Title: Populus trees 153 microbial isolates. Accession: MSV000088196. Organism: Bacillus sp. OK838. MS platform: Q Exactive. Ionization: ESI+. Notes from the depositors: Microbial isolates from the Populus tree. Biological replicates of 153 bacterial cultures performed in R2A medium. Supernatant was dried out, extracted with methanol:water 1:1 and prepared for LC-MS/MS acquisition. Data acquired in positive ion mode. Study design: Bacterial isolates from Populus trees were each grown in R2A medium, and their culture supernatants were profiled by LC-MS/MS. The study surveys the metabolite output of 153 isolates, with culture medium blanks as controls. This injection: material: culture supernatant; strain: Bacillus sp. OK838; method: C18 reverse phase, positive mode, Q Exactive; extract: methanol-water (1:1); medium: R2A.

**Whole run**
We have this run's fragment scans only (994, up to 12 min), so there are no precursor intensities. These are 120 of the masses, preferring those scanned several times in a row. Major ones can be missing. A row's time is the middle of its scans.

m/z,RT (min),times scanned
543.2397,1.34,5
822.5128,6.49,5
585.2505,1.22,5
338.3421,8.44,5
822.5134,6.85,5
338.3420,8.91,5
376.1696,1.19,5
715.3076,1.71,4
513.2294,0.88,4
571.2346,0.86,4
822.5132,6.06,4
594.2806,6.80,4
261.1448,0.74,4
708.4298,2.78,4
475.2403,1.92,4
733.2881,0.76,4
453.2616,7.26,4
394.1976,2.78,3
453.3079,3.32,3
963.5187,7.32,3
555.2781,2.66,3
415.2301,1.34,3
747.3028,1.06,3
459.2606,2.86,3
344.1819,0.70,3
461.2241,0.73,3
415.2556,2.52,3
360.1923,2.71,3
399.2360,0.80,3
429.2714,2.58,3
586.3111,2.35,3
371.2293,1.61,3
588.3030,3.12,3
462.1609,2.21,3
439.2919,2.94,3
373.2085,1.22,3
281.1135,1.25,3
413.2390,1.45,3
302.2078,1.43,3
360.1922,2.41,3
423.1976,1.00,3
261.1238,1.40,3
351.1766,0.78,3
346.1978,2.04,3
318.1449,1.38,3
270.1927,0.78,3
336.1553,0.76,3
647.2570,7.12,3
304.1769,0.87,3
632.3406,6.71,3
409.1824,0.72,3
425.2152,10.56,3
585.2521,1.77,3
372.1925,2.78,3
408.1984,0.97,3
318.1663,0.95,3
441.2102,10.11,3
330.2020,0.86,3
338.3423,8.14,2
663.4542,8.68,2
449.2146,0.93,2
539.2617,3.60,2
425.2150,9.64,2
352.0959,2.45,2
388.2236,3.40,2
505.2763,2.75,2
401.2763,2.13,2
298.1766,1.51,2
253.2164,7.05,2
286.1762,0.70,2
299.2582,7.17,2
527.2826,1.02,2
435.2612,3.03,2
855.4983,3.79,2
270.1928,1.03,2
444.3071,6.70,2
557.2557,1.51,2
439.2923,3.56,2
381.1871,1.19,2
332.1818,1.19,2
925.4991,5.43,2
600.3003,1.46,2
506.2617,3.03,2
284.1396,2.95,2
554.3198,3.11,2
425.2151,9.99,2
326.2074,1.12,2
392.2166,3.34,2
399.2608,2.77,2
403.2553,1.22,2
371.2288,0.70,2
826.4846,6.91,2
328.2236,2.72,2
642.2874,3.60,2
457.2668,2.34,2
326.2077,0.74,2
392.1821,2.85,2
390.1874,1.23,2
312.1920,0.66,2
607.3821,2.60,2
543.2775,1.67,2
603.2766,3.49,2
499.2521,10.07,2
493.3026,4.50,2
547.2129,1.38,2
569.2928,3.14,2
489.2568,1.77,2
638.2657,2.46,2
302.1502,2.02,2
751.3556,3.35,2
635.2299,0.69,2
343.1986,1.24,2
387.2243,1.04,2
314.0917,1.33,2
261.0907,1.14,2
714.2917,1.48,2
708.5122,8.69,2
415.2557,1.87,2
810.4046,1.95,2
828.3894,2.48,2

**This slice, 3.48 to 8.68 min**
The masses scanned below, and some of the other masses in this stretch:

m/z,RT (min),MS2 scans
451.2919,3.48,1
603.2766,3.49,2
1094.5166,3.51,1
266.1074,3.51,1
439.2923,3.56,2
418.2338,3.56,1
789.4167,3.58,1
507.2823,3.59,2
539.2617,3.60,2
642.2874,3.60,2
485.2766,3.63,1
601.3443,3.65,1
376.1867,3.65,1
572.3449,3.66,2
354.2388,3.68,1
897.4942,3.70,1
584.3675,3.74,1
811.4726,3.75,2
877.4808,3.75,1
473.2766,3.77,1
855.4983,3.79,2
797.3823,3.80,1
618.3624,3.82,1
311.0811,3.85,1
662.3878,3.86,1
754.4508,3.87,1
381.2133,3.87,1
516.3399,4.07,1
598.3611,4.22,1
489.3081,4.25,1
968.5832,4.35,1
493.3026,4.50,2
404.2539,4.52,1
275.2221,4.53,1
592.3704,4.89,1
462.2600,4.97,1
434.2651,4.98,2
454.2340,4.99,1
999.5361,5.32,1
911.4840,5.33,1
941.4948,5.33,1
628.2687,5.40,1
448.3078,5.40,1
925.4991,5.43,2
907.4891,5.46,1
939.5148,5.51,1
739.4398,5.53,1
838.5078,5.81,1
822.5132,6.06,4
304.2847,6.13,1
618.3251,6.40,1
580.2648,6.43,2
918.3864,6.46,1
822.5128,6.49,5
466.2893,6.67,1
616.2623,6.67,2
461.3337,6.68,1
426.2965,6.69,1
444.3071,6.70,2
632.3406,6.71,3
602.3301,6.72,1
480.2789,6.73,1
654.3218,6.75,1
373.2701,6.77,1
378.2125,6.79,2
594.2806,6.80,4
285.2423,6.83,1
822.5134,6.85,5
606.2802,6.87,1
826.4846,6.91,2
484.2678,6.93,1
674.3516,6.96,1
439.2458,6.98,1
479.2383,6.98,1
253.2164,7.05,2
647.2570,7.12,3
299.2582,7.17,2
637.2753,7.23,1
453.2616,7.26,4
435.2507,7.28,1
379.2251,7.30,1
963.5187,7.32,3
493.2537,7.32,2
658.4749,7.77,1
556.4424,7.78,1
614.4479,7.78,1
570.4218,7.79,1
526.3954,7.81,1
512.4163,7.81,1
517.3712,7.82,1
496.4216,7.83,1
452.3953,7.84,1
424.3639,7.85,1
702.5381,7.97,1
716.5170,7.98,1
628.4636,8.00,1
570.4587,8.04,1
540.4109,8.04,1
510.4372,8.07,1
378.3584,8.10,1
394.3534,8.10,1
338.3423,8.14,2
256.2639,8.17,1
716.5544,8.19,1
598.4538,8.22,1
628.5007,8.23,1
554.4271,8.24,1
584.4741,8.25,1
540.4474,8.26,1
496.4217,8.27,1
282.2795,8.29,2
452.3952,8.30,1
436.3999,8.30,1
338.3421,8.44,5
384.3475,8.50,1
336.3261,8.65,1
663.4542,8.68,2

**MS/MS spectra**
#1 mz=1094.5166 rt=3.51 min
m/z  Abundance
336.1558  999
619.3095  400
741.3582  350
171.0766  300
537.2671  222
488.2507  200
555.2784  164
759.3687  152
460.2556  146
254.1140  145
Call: Ion formula probably C51H72N11O16+. Class: Carboxylic acids and derivatives.
Ranked candidates for C51H71N11O16 [M+H]+: 0.15 CC(C)CC(NC(=O)CNC(=O)C1CC(O)CN1C(=O)C(NC(=O)CNC(=O)C1CC(O)CN1C(=O)C(Cc1ccccc1)NC(=O)CN)C(C)O)C(=O)N1CC(O)CC1C(=O)NCC(=O)NC(Cc1ccccc1)C(=O)O; 0.85 other
Annotated peaks: 171.0766 = C7H11N2O3+; 254.1140 = C11H16N3O4+

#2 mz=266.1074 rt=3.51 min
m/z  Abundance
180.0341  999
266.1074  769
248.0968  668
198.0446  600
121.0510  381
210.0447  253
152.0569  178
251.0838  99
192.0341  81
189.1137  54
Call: Likely formula C11H15N5OS ([M+H]+, ion C11H16N5OS+). Class: Imidazopyrimidines.
Ranked candidates for C11H15N5OS [M+H]+: 0.21 CC(C)=CCNc1nc(S(C)=O)nc2nc[nH]c12 (in silico); 0.79 other
Annotated peaks: 121.0510 = C5H5N4+; 152.0569 = C5H6N5O+; 180.0341 = C6H6N5S+ loss of C5H10O; 189.1137 = C10H13N4+ loss of CH3NOS; 192.0341 = C7H6N5S+ loss of C4H10O; 198.0446 = C6H8N5OS+ loss of C5H8; 210.0447 = C7H8N5OS+ loss of C4H8; 248.0968 = C11H14N5S+ loss of H2O; 266.1074 = C11H16N5OS+ precursor

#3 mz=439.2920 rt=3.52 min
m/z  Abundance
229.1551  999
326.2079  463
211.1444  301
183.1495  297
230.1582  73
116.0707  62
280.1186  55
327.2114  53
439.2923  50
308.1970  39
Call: Likely formula C22H38N4O5 ([M+H]+, ion C22H39N4O5+). Class: Polypeptides.
Ranked candidates for C22H38N4O5 [M+H]+: 0.09 CC(C)CC(N)C(=O)N1CCCC1C(=O)N1CCCC1C(=O)NC(CC(C)C)C(=O)O; 0.07 CCC(C)C(N)C(=O)N1CCCC1C(=O)N1CCCC1C(=O)NC(CC(C)C)C(=O)O (in silico); 0.04 CCC(C)C(NC(=O)C1CCCN1C(=O)C1CCCN1C(=O)C(N)CC(C)C)C(=O)O (in silico); 0.04 CCC(C)C(N)C(=O)N1CCCC1C(=O)N1CCCC1C(=O)NC(C(=O)O)C(C)CC (in silico); 0.76 other
Annotated peaks: 116.0707 = C5H10NO2+; 183.1495 = C10H19N2O+; 211.1444 = C11H19N2O2+; 229.1551 = C11H21N2O3+; 280.1186 = C14H18NO5+; 326.2079 = C16H28N3O4+; 439.2923 = C22H39N4O5+ precursor

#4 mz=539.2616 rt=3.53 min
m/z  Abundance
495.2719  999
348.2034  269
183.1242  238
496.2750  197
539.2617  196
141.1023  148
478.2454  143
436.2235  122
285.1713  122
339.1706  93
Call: Likely formula C27H34N6O6 ([M+H]+, ion C27H35N6O6+). Class: Carboxylic acids and derivatives.
Annotated peaks: 141.1023 = C7H13N2O+; 183.1242 = C8H15N4O+; 285.1713 = C16H21N4O+; 339.1706 = C20H23N2O3+; 348.2034 = C17H26N5O3+; 436.2235 = C25H30N3O4+; 478.2454 = C26H32N5O4+ loss of CH3NO2; 495.2719 = C26H35N6O4+ loss of CO2; 539.2617 = C27H35N6O6+ precursor

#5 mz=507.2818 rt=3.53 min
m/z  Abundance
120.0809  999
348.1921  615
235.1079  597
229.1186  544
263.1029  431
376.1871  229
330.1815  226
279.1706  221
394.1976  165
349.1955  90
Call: Likely formula C25H38N4O7 ([M+H]+, ion C25H39N4O7+). Class: Polypeptides.
Annotated peaks: 229.1186 = C10H17N2O4+; 235.1079 = C12H15N2O3+; 263.1029 = C13H15N2O4+; 279.1706 = C15H23N2O3+; 330.1815 = C18H24N3O3+; 348.1921 = C18H26N3O4+; 376.1871 = C19H26N3O5+; 394.1976 = C19H28N3O6+

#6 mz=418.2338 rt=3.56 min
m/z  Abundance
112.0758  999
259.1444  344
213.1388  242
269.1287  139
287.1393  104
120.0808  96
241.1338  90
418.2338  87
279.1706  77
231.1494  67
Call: Likely formula C22H31N3O5 ([M+H]+, ion C22H32N3O5+). Class: Carboxylic acids and derivatives.
Annotated peaks: 112.0758 = C6H10NO+; 213.1388 = C14H17N2+; 231.1494 = C14H19N2O+; 241.1338 = C15H17N2O+; 259.1444 = C15H19N2O2+; 269.1287 = C16H17N2O2+; 279.1706 = C15H23N2O3+; 287.1393 = C16H19N2O3+; 418.2338 = C22H32N3O5+ precursor

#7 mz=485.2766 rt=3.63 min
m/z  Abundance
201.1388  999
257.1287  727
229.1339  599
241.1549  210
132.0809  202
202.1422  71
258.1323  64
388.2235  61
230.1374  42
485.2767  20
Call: Likely formula C26H36N4O5 ([M+H]+, ion C26H37N4O5+). Class: Carboxylic acids and derivatives.
Annotated peaks: 132.0809 = C9H10N+; 201.1388 = C13H17N2+; 229.1339 = C14H17N2O+; 241.1549 = C12H21N2O3+; 257.1287 = C15H17N2O2+; 388.2235 = C21H30N3O4+ loss of C5H7NO; 485.2767 = C26H37N4O5+ precursor

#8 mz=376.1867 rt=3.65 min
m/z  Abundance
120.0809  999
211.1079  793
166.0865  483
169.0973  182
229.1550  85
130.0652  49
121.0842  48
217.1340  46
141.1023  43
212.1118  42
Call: Composition C19H26N3O5+; not identified further.
Annotated peaks: 130.0652 = C9H8N+; 141.1023 = C7H13N2O+; 166.0865 = C9H12NO2+; 169.0973 = C8H13N2O2+; 211.1079 = C10H15N2O3+; 217.1340 = C13H17N2O+; 229.1550 = C11H21N2O3+

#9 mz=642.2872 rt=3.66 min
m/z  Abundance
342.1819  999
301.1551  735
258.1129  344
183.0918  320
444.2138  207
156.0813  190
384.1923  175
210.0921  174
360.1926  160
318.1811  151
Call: Neutral losses: C12H20O10 to 318.1811. Small ions: 156.0813 C11H10N+. Formula: undetermined. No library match.

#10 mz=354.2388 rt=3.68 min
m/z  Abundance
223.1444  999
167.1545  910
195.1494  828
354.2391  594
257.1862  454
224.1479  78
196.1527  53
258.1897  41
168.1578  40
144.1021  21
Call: Likely formula C18H31N3O4 ([M+H]+, ion C18H32N3O4+). Class: Carboxylic acids and derivatives.
Annotated peaks: 167.1545 = C10H19N2+; 195.1494 = C11H19N2O+; 223.1444 = C12H19N2O2+; 257.1862 = C13H25N2O3+ loss of C5H7NO; 354.2391 = C18H32N3O4+ precursor

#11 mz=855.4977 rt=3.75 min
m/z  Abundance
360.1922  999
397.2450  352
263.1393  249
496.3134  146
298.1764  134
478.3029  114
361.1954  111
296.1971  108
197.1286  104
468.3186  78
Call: Tentatively CC(C)C(NC(=O)C(NC(=O)C1CCCN1C(=O)C(N)C(C)O)C(C)C)C(=O)NC(C(=O)N1CCCC1C(=O)N1CCCC1C(=O)NC(Cc1ccccc1)C(=O)O)C(C)C or a related isomer (C43H66N8O10, [M+H]+). Class: Polypeptides.
Annotated peaks: 197.1286 = C10H17N2O2+; 263.1393 = C14H19N2O3+; 296.1971 = C15H26N3O3+; 298.1764 = C14H24N3O4+

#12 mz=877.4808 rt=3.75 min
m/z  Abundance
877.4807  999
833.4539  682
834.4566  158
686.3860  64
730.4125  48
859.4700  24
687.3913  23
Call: Appears at about the same time as scan 11, and together they fit one molecule, C43H66N8O10, as [M+H]+ there and [M+Na]+ here. The ion is then C43H66N8NaO10+.

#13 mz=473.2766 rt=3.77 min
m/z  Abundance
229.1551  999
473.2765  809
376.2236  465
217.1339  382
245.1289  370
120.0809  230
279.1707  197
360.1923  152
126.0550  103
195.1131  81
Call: Likely formula C25H36N4O5 ([M+H]+, ion C25H37N4O5+). Class: Polypeptides.
Annotated peaks: 126.0550 = C6H8NO2+; 195.1131 = C10H15N2O2+; 217.1339 = C13H17N2O+; 229.1551 = C11H21N2O3+; 245.1289 = C14H17N2O2+; 279.1707 = C15H23N2O3+; 360.1923 = C19H26N3O4+; 376.2236 = C20H30N3O4+ loss of C5H7NO; 473.2765 = C25H37N4O5+ precursor

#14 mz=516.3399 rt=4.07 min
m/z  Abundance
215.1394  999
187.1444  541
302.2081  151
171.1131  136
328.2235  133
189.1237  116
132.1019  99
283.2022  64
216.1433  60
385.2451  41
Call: Likely formula C24H45N5O7 ([M+H]+, ion C24H46N5O7+).
Annotated peaks: 132.1019 = C6H14NO2+; 171.1131 = C8H15N2O2+; 187.1444 = C9H19N2O2+; 189.1237 = C8H17N2O3+; 215.1394 = C10H19N2O3+; 283.2022 = C15H27N2O3+; 302.2081 = C14H28N3O4+; 328.2235 = C16H30N3O4+; 385.2451 = C18H33N4O5+

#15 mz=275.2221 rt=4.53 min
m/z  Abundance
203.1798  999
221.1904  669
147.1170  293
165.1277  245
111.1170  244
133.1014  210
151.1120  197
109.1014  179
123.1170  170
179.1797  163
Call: Likely formula C15H30O4 ([M+H]+, ion C15H31O4+).
Annotated peaks: 109.1014 = C8H13+; 111.1170 = C8H15+; 123.1170 = C9H15+; 133.1014 = C10H13+; 147.1170 = C11H15+; 151.1120 = C10H15O+; 179.1797 = C13H23+; 203.1798 = C15H23+; 221.1904 = C15H25O+ loss of 3 H2O

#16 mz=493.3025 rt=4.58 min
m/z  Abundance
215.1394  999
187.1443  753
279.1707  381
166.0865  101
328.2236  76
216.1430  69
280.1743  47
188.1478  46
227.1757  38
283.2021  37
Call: Likely formula C25H40N4O6 ([M+H]+, ion C25H41N4O6+).
Annotated peaks: 166.0865 = C9H12NO2+; 187.1443 = C9H19N2O2+; 215.1394 = C10H19N2O3+; 279.1707 = C15H23N2O3+; 328.2236 = C16H30N3O4+

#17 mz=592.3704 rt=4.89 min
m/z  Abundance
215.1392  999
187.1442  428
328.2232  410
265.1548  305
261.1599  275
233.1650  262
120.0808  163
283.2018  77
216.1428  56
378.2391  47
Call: Likely formula C30H49N5O7 ([M+H]+, ion C30H50N5O7+).
Annotated peaks: 187.1442 = C9H19N2O2+; 215.1392 = C10H19N2O3+; 233.1650 = C14H21N2O+; 261.1599 = C15H21N2O2+; 265.1548 = C14H21N2O3+; 283.2018 = C15H27N2O3+; 328.2232 = C16H30N3O4+; 378.2391 = C20H32N3O4+

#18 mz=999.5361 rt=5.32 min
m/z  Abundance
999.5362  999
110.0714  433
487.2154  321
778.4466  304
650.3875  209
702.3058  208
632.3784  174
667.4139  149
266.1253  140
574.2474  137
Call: Small ions: 110.0714 C5H8N3+. Often a marker: 110.0714 (histidine immonium); isomers are possible. Formula: undetermined. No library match.

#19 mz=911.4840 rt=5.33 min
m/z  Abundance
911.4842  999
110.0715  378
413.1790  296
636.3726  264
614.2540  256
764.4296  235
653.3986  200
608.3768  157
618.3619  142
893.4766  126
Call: Neutral losses: H2O to 893.4766. Small ions: 110.0715 C5H8N3+. Often a marker: 110.0715 (histidine immonium); isomers are possible. Formula: undetermined. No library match.

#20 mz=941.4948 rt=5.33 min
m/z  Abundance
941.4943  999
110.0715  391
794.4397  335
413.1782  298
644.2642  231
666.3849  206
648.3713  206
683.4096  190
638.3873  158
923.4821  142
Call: Small ions: 110.0715 C5H8N3+. Often a marker: 110.0715 (histidine immonium); isomers are possible. Formula: undetermined. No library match.

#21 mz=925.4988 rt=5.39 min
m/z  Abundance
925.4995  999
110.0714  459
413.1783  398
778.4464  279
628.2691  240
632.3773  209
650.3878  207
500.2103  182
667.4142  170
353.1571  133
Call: Small ions: 110.0714 C5H8N3+. Often a marker: 110.0714 (histidine immonium); isomers are possible. Formula: undetermined. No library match.

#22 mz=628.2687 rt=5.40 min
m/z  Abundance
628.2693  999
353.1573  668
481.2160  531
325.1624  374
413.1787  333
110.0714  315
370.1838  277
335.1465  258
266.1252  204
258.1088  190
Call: Likely formula C24H37N9O11 ([M+H]+, ion C24H38N9O11+). Class: Polypeptides.
Annotated peaks: 110.0714 = C5H8N3+; 258.1088 = C10H16N3O5+; 266.1252 = C11H16N5O3+; 325.1624 = C13H21N6O4+; 353.1573 = C14H21N6O5+; 628.2693 = C24H38N9O11+ precursor

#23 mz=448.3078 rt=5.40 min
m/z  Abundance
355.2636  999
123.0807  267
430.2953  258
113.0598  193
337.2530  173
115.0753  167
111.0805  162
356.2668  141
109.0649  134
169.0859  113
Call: Ion formula probably C26H42NO5+.
Annotated peaks: 109.0649 = C7H9O+; 111.0805 = C7H11O+; 113.0598 = C6H9O2+; 115.0753 = C6H11O2+; 123.0807 = C8H11O+; 169.0859 = C9H13O3+; 337.2530 = C24H33O+; 355.2636 = C24H35O2+ loss of C2H7NO3; 430.2953 = C26H40NO4+ loss of H2O

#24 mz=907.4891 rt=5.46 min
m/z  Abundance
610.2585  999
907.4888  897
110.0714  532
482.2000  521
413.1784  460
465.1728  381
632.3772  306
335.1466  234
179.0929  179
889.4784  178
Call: Neutral losses: H2O to 889.4784. Small ions: 110.0714 C5H8N3+. Often a marker: 110.0714 (histidine immonium); isomers are possible. Formula: undetermined. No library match.

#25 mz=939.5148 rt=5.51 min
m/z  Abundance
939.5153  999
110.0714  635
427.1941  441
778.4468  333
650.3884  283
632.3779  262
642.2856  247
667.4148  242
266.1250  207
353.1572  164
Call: Small ions: 110.0714 C5H8N3+. Often a marker: 110.0714 (histidine immonium); isomers are possible. Formula: undetermined. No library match.

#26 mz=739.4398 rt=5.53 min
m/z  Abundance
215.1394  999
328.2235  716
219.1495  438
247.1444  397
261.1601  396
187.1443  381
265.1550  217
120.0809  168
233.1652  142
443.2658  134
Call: Formula: undetermined. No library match.

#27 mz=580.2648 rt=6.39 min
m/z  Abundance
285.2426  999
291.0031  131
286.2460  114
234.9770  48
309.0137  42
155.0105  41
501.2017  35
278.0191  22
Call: Composition C22H48NO12P2+; not identified further. Class: Glycerophospholipids.
Annotated peaks: 155.0105 = C3H8O5P+; 234.9770 = C3H9O8P2+; 285.2426 = C17H33O3+; 291.0031 = C6H13O9P2+; 309.0137 = C6H15O10P2+

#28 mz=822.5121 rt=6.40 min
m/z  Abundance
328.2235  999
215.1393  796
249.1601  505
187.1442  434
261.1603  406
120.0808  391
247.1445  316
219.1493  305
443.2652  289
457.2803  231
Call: Likely formula C44H67N7O8 ([M+H]+, ion C44H68N7O8+). Class: Carboxylic acids and derivatives.
Annotated peaks: 187.1442 = C9H19N2O2+; 215.1393 = C10H19N2O3+; 219.1493 = C13H19N2O+; 247.1445 = C14H19N2O2+; 249.1601 = C14H21N2O2+; 261.1603 = C15H21N2O2+

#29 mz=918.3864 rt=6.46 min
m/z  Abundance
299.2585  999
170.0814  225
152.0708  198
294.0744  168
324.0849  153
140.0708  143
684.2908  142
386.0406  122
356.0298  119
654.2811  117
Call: Small ions: 170.0814 C8H12NO3+, 152.0708 C8H10NO2+, 140.0708 C7H10NO2+. Formula: undetermined. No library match.

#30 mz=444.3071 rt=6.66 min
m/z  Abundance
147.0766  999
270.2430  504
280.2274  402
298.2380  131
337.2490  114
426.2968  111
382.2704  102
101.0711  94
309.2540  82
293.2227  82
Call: Likely formula C22H41N3O6 ([M+H]+, ion C22H42N3O6+). Class: Carboxylic acids and derivatives.
Annotated peaks: 101.0711 = C4H9N2O+; 147.0766 = C5H11N2O3+; 270.2430 = C16H32NO2+; 280.2274 = C17H30NO2+; 293.2227 = C17H29N2O2+; 298.2380 = C17H32NO3+; 309.2540 = C18H33N2O2+; 337.2490 = C19H33N2O3+; 382.2704 = C20H36N3O4+ loss of C2H6O2; 426.2968 = C22H40N3O5+ loss of H2O

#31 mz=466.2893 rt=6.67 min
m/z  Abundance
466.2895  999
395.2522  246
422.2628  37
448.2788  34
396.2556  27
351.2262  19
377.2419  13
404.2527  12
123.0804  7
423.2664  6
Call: Comes out with scan 30, and the two masses fit one molecule, C22H41N3O6, as [M+H]+ there and [M+Na]+ here. So this ion is probably C22H41N3NaO6+.
Annotated peaks: 351.2262 = C17H32N2NaO4+; 377.2419 = C19H34N2NaO4+ loss of C3H7NO2; 395.2522 = C19H36N2NaO5+ loss of C3H5NO; 404.2527 = C20H35N3NaO4+ loss of C2H6O2; 422.2628 = C20H37N3NaO5+ loss of C2H4O; 448.2788 = C22H39N3NaO5+ loss of H2O; 466.2895 = C22H41N3NaO6+ precursor

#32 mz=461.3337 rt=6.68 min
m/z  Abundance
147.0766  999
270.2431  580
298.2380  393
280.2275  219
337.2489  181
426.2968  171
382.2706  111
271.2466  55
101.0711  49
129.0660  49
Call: Comes out with scan 30, and together they fit one molecule, C22H41N3O6, as [M+H]+ there and [M+NH4]+ here. That would make the ion C22H45N4O6+.
Annotated peaks: 101.0711 = C4H9N2O+; 129.0660 = C5H9N2O2+; 147.0766 = C5H11N2O3+; 270.2431 = C16H32NO2+; 280.2275 = C17H30NO2+; 298.2380 = C17H32NO3+; 337.2489 = C19H33N2O3+; 382.2706 = C20H36N3O4+; 426.2968 = C22H40N3O5+ loss of H2O + NH3

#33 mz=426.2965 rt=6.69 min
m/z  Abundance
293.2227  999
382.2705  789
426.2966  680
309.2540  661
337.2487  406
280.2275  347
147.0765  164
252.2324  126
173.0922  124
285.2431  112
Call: Appears at about the same time as scan 30, and the two masses fit one molecule, C22H41N3O6, as [M+H]+ there and [M+H-H2O]+ here. So this ion is probably C22H40N3O5+.
Annotated peaks: 147.0765 = C5H11N2O3+; 173.0922 = C7H13N2O3+; 252.2324 = C16H30NO+; 280.2275 = C17H30NO2+; 285.2431 = C17H33O3+; 293.2227 = C17H29N2O2+; 309.2540 = C18H33N2O2+; 337.2487 = C19H33N2O3+ loss of C3H7NO2; 382.2705 = C20H36N3O4+ loss of C2H4O; 426.2966 = C22H40N3O5+ precursor

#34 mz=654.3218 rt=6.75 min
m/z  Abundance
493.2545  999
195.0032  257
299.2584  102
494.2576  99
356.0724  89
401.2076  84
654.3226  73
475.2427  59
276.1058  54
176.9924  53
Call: Likely formula C27H54NO13P ([M+Na]+, ion C27H54NNaO13P+). This ion alone may not settle the call.
Annotated peaks: 176.9924 = C3H7NaO5P+; 195.0032 = C3H9NaO6P+; 276.1058 = C9H19NNaO7+; 299.2584 = C18H35O3+; 401.2076 = C18H35NaO6P+; 475.2427 = C21H41NaO8P+; 493.2545 = C21H43NaO9P+; 654.3226 = C27H54NNaO13P+ precursor

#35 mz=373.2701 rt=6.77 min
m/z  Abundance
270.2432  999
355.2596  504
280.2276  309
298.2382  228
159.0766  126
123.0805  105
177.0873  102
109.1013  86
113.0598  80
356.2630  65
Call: Likely formula C19H36N2O5 ([M+H]+, ion C19H37N2O5+). Class: Carboxylic acids and derivatives.
Annotated peaks: 109.1013 = C8H13+; 113.0598 = C6H9O2+; 123.0805 = C8H11O+; 159.0766 = C6H11N2O3+; 177.0873 = C6H13N2O4+; 270.2432 = C16H32NO2+; 280.2276 = C17H30NO2+ loss of C2H7NO3; 298.2382 = C17H32NO3+ loss of C2H5NO2; 355.2596 = C19H35N2O4+ loss of H2O

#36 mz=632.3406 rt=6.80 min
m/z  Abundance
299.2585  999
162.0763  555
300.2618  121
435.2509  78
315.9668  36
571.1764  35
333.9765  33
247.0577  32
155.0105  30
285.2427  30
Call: Elutes with scan 34, and the two masses fit one molecule, C27H54NO13P, as [M+Na]+ there and [M+H]+ here. So this ion is probably C27H55NO13P+.
Annotated peaks: 162.0763 = C6H12NO4+; 299.2585 = C18H35O3+; 435.2509 = C21H40O7P+

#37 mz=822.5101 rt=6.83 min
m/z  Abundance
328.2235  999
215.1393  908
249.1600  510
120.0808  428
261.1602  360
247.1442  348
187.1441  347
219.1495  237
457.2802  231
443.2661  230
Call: Likely formula C44H67N7O8 ([M+H]+, ion C44H68N7O8+). Class: Carboxylic acids and derivatives.
Annotated peaks: 187.1441 = C9H19N2O2+; 215.1393 = C10H19N2O3+; 219.1495 = C13H19N2O+; 247.1442 = C14H19N2O2+; 249.1600 = C14H21N2O2+; 261.1602 = C15H21N2O2+

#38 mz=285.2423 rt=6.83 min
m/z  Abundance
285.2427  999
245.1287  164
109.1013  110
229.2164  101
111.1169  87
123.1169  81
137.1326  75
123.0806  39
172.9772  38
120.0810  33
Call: Small ions: 137.1326 C10H17+, 123.1169 C9H15+, 111.1169 C8H15+, 109.1013 C8H13+. Formula: undetermined. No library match.

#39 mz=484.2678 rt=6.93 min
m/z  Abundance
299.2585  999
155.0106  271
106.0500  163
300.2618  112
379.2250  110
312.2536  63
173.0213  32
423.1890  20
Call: Tentatively the lipid LPS 15:0 (C21H42NO9P, [M+H]+).
Annotated peaks: 106.0500 = C3H8NO3+; 155.0106 = C3H8O5P+; 299.2585 = C18H35O3+; 312.2536 = C18H34NO3+; 379.2250 = C18H36O6P+

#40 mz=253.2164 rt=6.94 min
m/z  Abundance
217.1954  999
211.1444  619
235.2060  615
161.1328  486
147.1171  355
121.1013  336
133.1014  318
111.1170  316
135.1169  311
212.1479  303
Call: Composition C16H29O2+; not identified further.
Ranked candidates for C16H28O2 [M+H]+: 0.33 5-[(Z)-dodec-5-enyl]oxolan-2-one, CCCCCCC=CCCCCC1CCC(=O)O1; 0.04 6-[(Z)-undec-4-enyl]oxan-2-one, CCCCCCC=CCCCC1CCCC(=O)O1; 0.03 12-pentyl-1-oxacyclododec-7-en-2-one, CCCCCC1CCCC=CCCCCC(=O)O1; 0.60 other
Annotated peaks: 111.1170 = C8H15+; 121.1013 = C9H13+; 133.1014 = C10H13+; 135.1169 = C10H15+; 217.1954 = C16H25+ loss of 2 H2O; 235.2060 = C16H27O+ loss of H2O

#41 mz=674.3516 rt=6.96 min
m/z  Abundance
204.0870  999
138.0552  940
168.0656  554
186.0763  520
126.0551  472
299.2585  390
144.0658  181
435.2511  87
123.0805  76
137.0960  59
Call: Small ions: 168.0656 C8H10NO3+, 144.0658 C6H10NO3+, 138.0552 C7H8NO2+, 137.0960 C9H13O+, 126.0551 C6H8NO2+, 123.0805 C8H11O+. Ranked ion formulas (unconfirmed): C29H57NO14P+, score 0.29; C34H53NNaO11+, score 0.10. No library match.

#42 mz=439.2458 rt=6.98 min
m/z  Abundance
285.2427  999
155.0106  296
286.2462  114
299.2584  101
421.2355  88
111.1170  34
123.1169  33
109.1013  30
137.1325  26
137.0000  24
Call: Composition C20H40O8P+; not identified further. Class: Glycerophospholipids.
Annotated peaks: 155.0106 = C3H8O5P+; 285.2427 = C17H33O3+; 299.2584 = C18H35O3+; 421.2355 = C20H38O7P+ loss of H2O

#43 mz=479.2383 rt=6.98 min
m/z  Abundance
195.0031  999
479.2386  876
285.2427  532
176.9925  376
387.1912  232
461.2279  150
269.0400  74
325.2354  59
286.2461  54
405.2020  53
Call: Likely the lipid LPG 14:0 (C20H41O9P, [M+Na]+).
Annotated peaks: 176.9925 = C3H7NaO5P+; 195.0031 = C3H9NaO6P+; 269.0400 = C6H15NaO8P+; 285.2427 = C17H33O3+; 325.2354 = C17H34NaO4+; 387.1912 = C17H33NaO6P+ loss of C3H8O3; 405.2020 = C17H35NaO7P+ loss of C3H6O2; 461.2279 = C20H39NaO8P+ loss of H2O; 479.2386 = C20H41NaO9P+ precursor

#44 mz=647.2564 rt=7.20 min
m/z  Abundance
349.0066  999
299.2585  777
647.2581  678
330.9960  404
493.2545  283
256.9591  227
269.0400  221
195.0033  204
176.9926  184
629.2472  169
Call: Likely formula C24H50O14P2 ([M+Na]+, ion C24H50NaO14P2+).
Ranked candidates for C24H50O14P2 [M+Na]+: 0.14 CCC(C)CCCCCCCCCCC(=O)OCC(O)COP(=O)(O)OCC(O)COP(=O)(O)OCC(O)CO (in silico); 0.04 CCCCCCCCCCCCCCC(=O)OCC(O)COP(=O)(O)OCC(O)COP(=O)(O)OCC(O)CO (in silico); 0.82 other
Annotated peaks: 176.9926 = C3H7NaO5P+; 195.0033 = C3H9NaO6P+; 256.9591 = C3H8NaO8P2+; 269.0400 = C6H15NaO8P+; 299.2585 = C18H35O3+; 493.2545 = C21H43NaO9P+; 629.2472 = C24H48NaO13P2+ loss of H2O; 647.2581 = C24H50NaO14P2+ precursor

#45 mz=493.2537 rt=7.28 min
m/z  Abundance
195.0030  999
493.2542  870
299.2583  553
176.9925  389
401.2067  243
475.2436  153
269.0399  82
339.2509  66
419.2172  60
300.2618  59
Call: [M+Na]+ of LPG 15:0, C21H43O9P.
Annotated peaks: 176.9925 = C3H7NaO5P+; 195.0030 = C3H9NaO6P+; 269.0399 = C6H15NaO8P+; 299.2583 = C18H35O3+; 339.2509 = C18H36NaO4+; 401.2067 = C18H35NaO6P+ loss of C3H8O3; 419.2172 = C18H37NaO7P+ loss of C3H6O2; 475.2436 = C21H41NaO8P+ loss of H2O; 493.2542 = C21H43NaO9P+ precursor

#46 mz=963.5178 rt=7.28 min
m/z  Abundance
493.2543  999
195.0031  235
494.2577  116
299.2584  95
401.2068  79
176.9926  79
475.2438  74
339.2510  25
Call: Elutes with scan 45, and together they fit one molecule, C21H43O9P, as [M+Na]+ there and [2M+Na]+ here. That would make the ion C42H86NaO18P2+.
Annotated peaks: 176.9926 = C3H7NaO5P+; 195.0031 = C3H9NaO6P+; 299.2584 = C18H35O3+; 401.2068 = C18H35NaO6P+

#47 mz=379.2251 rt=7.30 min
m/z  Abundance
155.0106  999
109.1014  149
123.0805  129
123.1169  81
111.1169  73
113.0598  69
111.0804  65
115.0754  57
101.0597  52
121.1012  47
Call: Small ions: 123.1169 C9H15+, 123.0805 C8H11O+, 115.0754 C6H11O2+, 113.0598 C6H9O2+, 111.1169 C8H15+, 111.0804 C7H11O+, 109.1014 C8H13+, 101.0597 C5H9O2+. Ranked ion formulas (unconfirmed): C18H36O6P+, score 0.14. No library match.

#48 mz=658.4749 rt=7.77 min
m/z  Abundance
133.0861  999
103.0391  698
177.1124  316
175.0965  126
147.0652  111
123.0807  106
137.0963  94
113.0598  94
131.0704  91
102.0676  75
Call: Likely formula C32H64O12 ([M+NH4]+, ion C32H68NO12+).
Ranked candidates for C32H64O12 [M+NH4]+: 0.16 CCCCCCCCCCCCOCCOCCOCCOCCOCCOCCOCCOCCOCCOCC(=O)O; 0.13 CCCCCCCCOCCOCCOCCOCCOCCOCCOCCOCCOCCOCC(=O)OC(C)(C)C; 0.04 CCCCCCCCCCCCOC(=O)COCCOCCOCCOCCOCCOCCOCCOCCOCCO (in silico); 0.67 other
Annotated peaks: 103.0391 = C4H7O3+; 113.0598 = C6H9O2+; 123.0807 = C8H11O+; 131.0704 = C6H11O3+; 133.0861 = C6H13O3+; 137.0963 = C9H13O+; 147.0652 = C6H11O4+; 175.0965 = C8H15O4+; 177.1124 = C8H17O4+

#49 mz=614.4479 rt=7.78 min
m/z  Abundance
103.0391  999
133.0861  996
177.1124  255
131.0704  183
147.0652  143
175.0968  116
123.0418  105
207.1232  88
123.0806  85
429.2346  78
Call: Likely formula C30H60O11 ([M+NH4]+, ion C30H64NO11+). Class: Carboxylic acids and derivatives.
Ranked candidates for C30H60O11 [M+NH4]+: 0.23 CCCCCCCCCCCCOCCOCCOCCOCCOCCOCCOCCOCCOCC(=O)O; 0.19 CCCCCCCCOCCOCCOCCOCCOCCOCCOCCOCCOCC(=O)OC(C)(C)C; 0.58 other
Annotated peaks: 103.0391 = C4H7O3+; 123.0806 = C8H11O+; 131.0704 = C6H11O3+; 133.0861 = C6H13O3+; 147.0652 = C6H11O4+; 175.0968 = C8H15O4+; 177.1124 = C8H17O4+; 207.1232 = C9H19O5+; 429.2346 = C18H37O11+

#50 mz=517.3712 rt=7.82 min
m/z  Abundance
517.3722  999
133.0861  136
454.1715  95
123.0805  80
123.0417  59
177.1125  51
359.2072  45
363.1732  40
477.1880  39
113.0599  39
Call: Likely Dodecylheptaglycol, CCCCCCCCCCCCOCCOCCOCCOCCOCCOCCOCCO or a close isomer (C26H54O8, [M+Na]+).
Annotated peaks: 113.0599 = C6H9O2+; 123.0805 = C8H11O+; 133.0861 = C6H13O3+; 177.1125 = C8H17O4+; 517.3722 = C26H54NaO8+ precursor

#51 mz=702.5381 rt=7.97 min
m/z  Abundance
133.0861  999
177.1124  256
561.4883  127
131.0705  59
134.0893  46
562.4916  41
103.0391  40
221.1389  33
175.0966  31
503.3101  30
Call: Likely formula C35H72O12 ([M+NH4]+, ion C35H76NO12+). Class: Organooxygen compounds.
Ranked candidates for C35H72O12 [M+NH4]+: 0.26 CCCCCCCCCCCCCOCCOCCOCCOCCOCCOCCOCCOCCOCCOCCOCCO; 0.11 CC(C)CCCCCCCCCCOCCOCCOCCOCCOCCOCCOCCOCCOCCOCCOCCO; 0.63 other
Annotated peaks: 131.0705 = C6H11O3+; 133.0861 = C6H13O3+; 177.1124 = C8H17O4+

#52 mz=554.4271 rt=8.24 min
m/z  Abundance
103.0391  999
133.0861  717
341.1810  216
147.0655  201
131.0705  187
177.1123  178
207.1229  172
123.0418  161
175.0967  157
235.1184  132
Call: Likely formula C28H56O9 ([M+NH4]+, ion C28H60NO9+).
Annotated peaks: 103.0391 = C4H7O3+; 131.0705 = C6H11O3+; 133.0861 = C6H13O3+; 147.0655 = C6H11O4+; 175.0967 = C8H15O4+; 177.1123 = C8H17O4+; 207.1229 = C9H19O5+; 235.1184 = C10H19O6+; 341.1810 = C14H29O9+

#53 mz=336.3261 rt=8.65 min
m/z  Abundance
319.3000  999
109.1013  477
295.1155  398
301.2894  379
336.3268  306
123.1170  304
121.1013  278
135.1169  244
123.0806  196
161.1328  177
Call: Composition C22H42NO+; not identified further.
Annotated peaks: 109.1013 = C8H13+; 121.1013 = C9H13+; 123.0806 = C8H11O+; 123.1170 = C9H15+; 135.1169 = C10H15+; 161.1328 = C12H17+; 301.2894 = C22H37+ loss of H2O + NH3; 319.3000 = C22H39O+ loss of NH3; 336.3268 = C22H42NO+ precursor

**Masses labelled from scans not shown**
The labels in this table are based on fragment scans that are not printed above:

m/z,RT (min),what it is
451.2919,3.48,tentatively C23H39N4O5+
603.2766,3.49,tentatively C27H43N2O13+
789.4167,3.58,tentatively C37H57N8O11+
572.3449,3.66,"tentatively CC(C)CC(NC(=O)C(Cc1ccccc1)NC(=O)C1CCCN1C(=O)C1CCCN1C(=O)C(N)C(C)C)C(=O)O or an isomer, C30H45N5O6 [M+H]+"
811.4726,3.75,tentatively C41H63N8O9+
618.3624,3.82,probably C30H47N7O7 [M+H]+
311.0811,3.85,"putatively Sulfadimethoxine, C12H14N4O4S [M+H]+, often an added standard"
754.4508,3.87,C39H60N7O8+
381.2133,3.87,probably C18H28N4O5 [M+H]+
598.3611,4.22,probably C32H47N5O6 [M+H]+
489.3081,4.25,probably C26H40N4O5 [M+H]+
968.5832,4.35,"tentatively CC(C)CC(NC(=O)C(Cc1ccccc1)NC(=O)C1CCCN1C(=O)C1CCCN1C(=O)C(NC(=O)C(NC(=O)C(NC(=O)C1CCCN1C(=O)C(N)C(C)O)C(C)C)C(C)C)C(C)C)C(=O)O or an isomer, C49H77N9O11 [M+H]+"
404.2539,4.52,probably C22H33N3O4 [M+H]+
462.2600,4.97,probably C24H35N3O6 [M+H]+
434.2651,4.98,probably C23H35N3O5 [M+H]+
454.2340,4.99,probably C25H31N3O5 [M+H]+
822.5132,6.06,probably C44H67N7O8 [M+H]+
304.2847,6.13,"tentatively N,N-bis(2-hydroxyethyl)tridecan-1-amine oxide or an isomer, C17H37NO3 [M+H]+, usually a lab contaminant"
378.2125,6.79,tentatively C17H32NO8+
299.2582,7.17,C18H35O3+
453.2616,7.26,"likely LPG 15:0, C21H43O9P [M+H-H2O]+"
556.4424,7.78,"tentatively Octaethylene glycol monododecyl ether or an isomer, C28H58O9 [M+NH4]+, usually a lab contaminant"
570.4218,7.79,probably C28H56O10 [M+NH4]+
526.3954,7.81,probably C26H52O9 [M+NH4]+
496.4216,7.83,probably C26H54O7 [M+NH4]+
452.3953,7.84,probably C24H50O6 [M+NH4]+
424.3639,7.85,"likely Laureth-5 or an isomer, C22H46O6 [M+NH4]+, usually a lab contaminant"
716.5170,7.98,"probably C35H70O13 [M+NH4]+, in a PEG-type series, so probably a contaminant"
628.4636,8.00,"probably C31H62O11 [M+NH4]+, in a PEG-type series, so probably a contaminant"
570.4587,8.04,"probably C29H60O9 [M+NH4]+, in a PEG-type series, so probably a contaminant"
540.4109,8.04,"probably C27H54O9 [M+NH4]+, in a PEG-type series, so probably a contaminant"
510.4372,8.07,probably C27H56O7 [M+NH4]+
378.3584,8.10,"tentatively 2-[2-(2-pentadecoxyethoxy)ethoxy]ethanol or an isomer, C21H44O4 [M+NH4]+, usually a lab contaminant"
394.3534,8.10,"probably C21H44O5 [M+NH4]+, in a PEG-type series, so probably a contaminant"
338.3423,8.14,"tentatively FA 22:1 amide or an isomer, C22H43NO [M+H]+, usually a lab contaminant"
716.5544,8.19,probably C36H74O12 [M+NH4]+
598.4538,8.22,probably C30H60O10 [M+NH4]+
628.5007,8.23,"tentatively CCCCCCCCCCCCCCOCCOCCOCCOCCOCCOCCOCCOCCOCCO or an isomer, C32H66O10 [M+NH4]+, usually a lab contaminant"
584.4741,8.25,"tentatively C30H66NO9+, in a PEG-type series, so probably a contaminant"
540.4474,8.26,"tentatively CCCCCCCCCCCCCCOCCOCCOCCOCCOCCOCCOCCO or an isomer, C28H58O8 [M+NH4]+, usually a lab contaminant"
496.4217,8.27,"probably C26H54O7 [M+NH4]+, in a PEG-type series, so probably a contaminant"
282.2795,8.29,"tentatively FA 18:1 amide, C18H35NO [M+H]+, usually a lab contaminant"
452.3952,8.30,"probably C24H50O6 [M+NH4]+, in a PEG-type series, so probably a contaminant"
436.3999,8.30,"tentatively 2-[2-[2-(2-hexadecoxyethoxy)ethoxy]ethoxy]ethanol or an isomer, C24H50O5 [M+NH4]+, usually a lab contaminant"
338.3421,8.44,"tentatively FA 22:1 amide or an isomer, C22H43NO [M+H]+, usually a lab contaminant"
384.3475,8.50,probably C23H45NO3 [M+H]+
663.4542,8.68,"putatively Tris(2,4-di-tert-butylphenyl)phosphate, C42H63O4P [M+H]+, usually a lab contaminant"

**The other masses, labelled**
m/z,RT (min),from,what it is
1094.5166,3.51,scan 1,tentatively C51H72N11O16+
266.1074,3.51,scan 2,probably C11H15N5OS [M+H]+
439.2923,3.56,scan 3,probably C22H38N4O5 [M+H]+
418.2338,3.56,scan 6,probably C22H31N3O5 [M+H]+
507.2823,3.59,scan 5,probably C25H38N4O7 [M+H]+
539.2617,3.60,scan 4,probably C27H34N6O6 [M+H]+
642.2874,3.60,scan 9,no label
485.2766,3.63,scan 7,probably C26H36N4O5 [M+H]+
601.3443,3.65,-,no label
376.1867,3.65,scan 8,C19H26N3O5+
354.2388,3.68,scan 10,probably C18H31N3O4 [M+H]+
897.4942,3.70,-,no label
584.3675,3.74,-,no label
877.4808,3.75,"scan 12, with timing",probably [M+Na]+ of the molecule that gives 855.4983 (C43H66N8O10)
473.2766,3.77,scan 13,probably C25H36N4O5 [M+H]+
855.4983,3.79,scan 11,"tentatively CC(C)C(NC(=O)C(NC(=O)C1CCCN1C(=O)C(N)C(C)O)C(C)C)C(=O)NC(C(=O)N1CCCC1C(=O)N1CCCC1C(=O)NC(Cc1ccccc1)C(=O)O)C(C)C or an isomer, C43H66N8O10 [M+H]+"
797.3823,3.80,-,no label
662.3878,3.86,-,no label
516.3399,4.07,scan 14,probably C24H45N5O7 [M+H]+
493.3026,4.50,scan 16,probably C25H40N4O6 [M+H]+
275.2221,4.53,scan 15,probably C15H30O4 [M+H]+
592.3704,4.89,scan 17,probably C30H49N5O7 [M+H]+
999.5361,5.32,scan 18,no label
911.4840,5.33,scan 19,no label
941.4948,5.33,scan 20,no label
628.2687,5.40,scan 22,probably C24H37N9O11 [M+H]+
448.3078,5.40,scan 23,tentatively C26H42NO5+
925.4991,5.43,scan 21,no label
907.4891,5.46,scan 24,no label
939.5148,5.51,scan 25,no label
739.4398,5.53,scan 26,no label
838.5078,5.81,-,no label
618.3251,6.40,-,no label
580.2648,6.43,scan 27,C22H48NO12P2+
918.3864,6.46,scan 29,no label
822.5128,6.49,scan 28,probably C44H67N7O8 [M+H]+
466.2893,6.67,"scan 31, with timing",probably [M+Na]+ of the molecule that gives 444.3071 (C22H41N3O6)
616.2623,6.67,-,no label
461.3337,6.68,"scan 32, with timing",probably [M+NH4]+ of the molecule that gives 444.3071 (C22H41N3O6)
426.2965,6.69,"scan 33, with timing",probably [M+H-H2O]+ of the molecule that gives 444.3071 (C22H41N3O6)
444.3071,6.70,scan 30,probably C22H41N3O6 [M+H]+
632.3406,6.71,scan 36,probably C27H54NO13P [M+H]+
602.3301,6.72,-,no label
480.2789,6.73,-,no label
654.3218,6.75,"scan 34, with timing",probably [M+Na]+ of the molecule that gives 632.3406 (C27H54NO13P)
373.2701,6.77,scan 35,probably C19H36N2O5 [M+H]+
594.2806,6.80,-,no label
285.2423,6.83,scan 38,no label
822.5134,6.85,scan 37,probably C44H67N7O8 [M+H]+
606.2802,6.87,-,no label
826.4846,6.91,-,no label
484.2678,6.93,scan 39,"tentatively LPS 15:0, C21H42NO9P [M+H]+"
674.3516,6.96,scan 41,no label
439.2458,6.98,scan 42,C20H40O8P+
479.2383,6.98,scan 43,"likely LPG 14:0, C20H41O9P [M+Na]+"
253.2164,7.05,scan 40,C16H29O2+
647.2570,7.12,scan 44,probably C24H50O14P2 [M+Na]+
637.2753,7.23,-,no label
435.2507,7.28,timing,probably [M+H-2H2O]+ of the molecule that gives 453.2616 (likely LPG 15:0)
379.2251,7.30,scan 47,no label
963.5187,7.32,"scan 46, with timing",probably [2M+Na]+ of the molecule that gives 493.2537 (LPG 15:0)
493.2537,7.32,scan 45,"LPG 15:0, C21H43O9P [M+Na]+"
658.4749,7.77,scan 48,probably C32H64O12 [M+NH4]+
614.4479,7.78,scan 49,probably C30H60O11 [M+NH4]+
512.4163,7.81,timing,"probably [M+NH4]+ of the molecule that gives 517.3712 (likely Dodecylheptaglycol or an isomer), usually a lab contaminant"
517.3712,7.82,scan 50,"likely Dodecylheptaglycol or an isomer, C26H54O8 [M+Na]+, usually a lab contaminant"
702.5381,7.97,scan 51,probably C35H72O12 [M+NH4]+
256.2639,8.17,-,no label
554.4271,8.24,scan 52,probably C28H56O9 [M+NH4]+
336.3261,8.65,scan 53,C22H42NO+

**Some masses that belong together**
- At 3.79 min, 2 masses probably come from one molecule, tentatively CC(C)C(NC(=O)C(NC(=O)C1CCCN1C(=O)C(N)C(C)O)C(C)C)C(=O)NC(C(=O)N1CCCC1C(=O)N1CCCC1C(=O)NC(Cc1ccccc1)C(=O)O)C(C)C or an isomer (C43H66N8O10): 855.4983 [M+H]+ and 877.4808 [M+Na]+.
- At 6.70 min, 4 masses probably come from one molecule, C22H41N3O6: 444.3071 [M+H]+, 466.2893 [M+Na]+, 461.3337 [M+NH4]+ and 426.2965 [M+H-H2O]+.
- At 6.71 min, 2 masses probably come from one molecule, C27H54NO13P: 632.3406 [M+H]+ and 654.3218 [M+Na]+.
- At 7.26 min, 2 masses probably come from one molecule, likely LPG 15:0 (C21H43O9P): 453.2616 [M+H-H2O]+ and 435.2507 [M+H-2H2O]+.
- At 7.32 min, 2 masses probably come from one molecule, LPG 15:0 (C21H43O9P): 493.2537 [M+Na]+ and 963.5187 [2M+Na]+.
- At 7.82 min, 2 masses probably come from one molecule, likely Dodecylheptaglycol or an isomer (C26H54O8), usually a lab contaminant: 517.3712 [M+Na]+ and 512.4163 [M+NH4]+.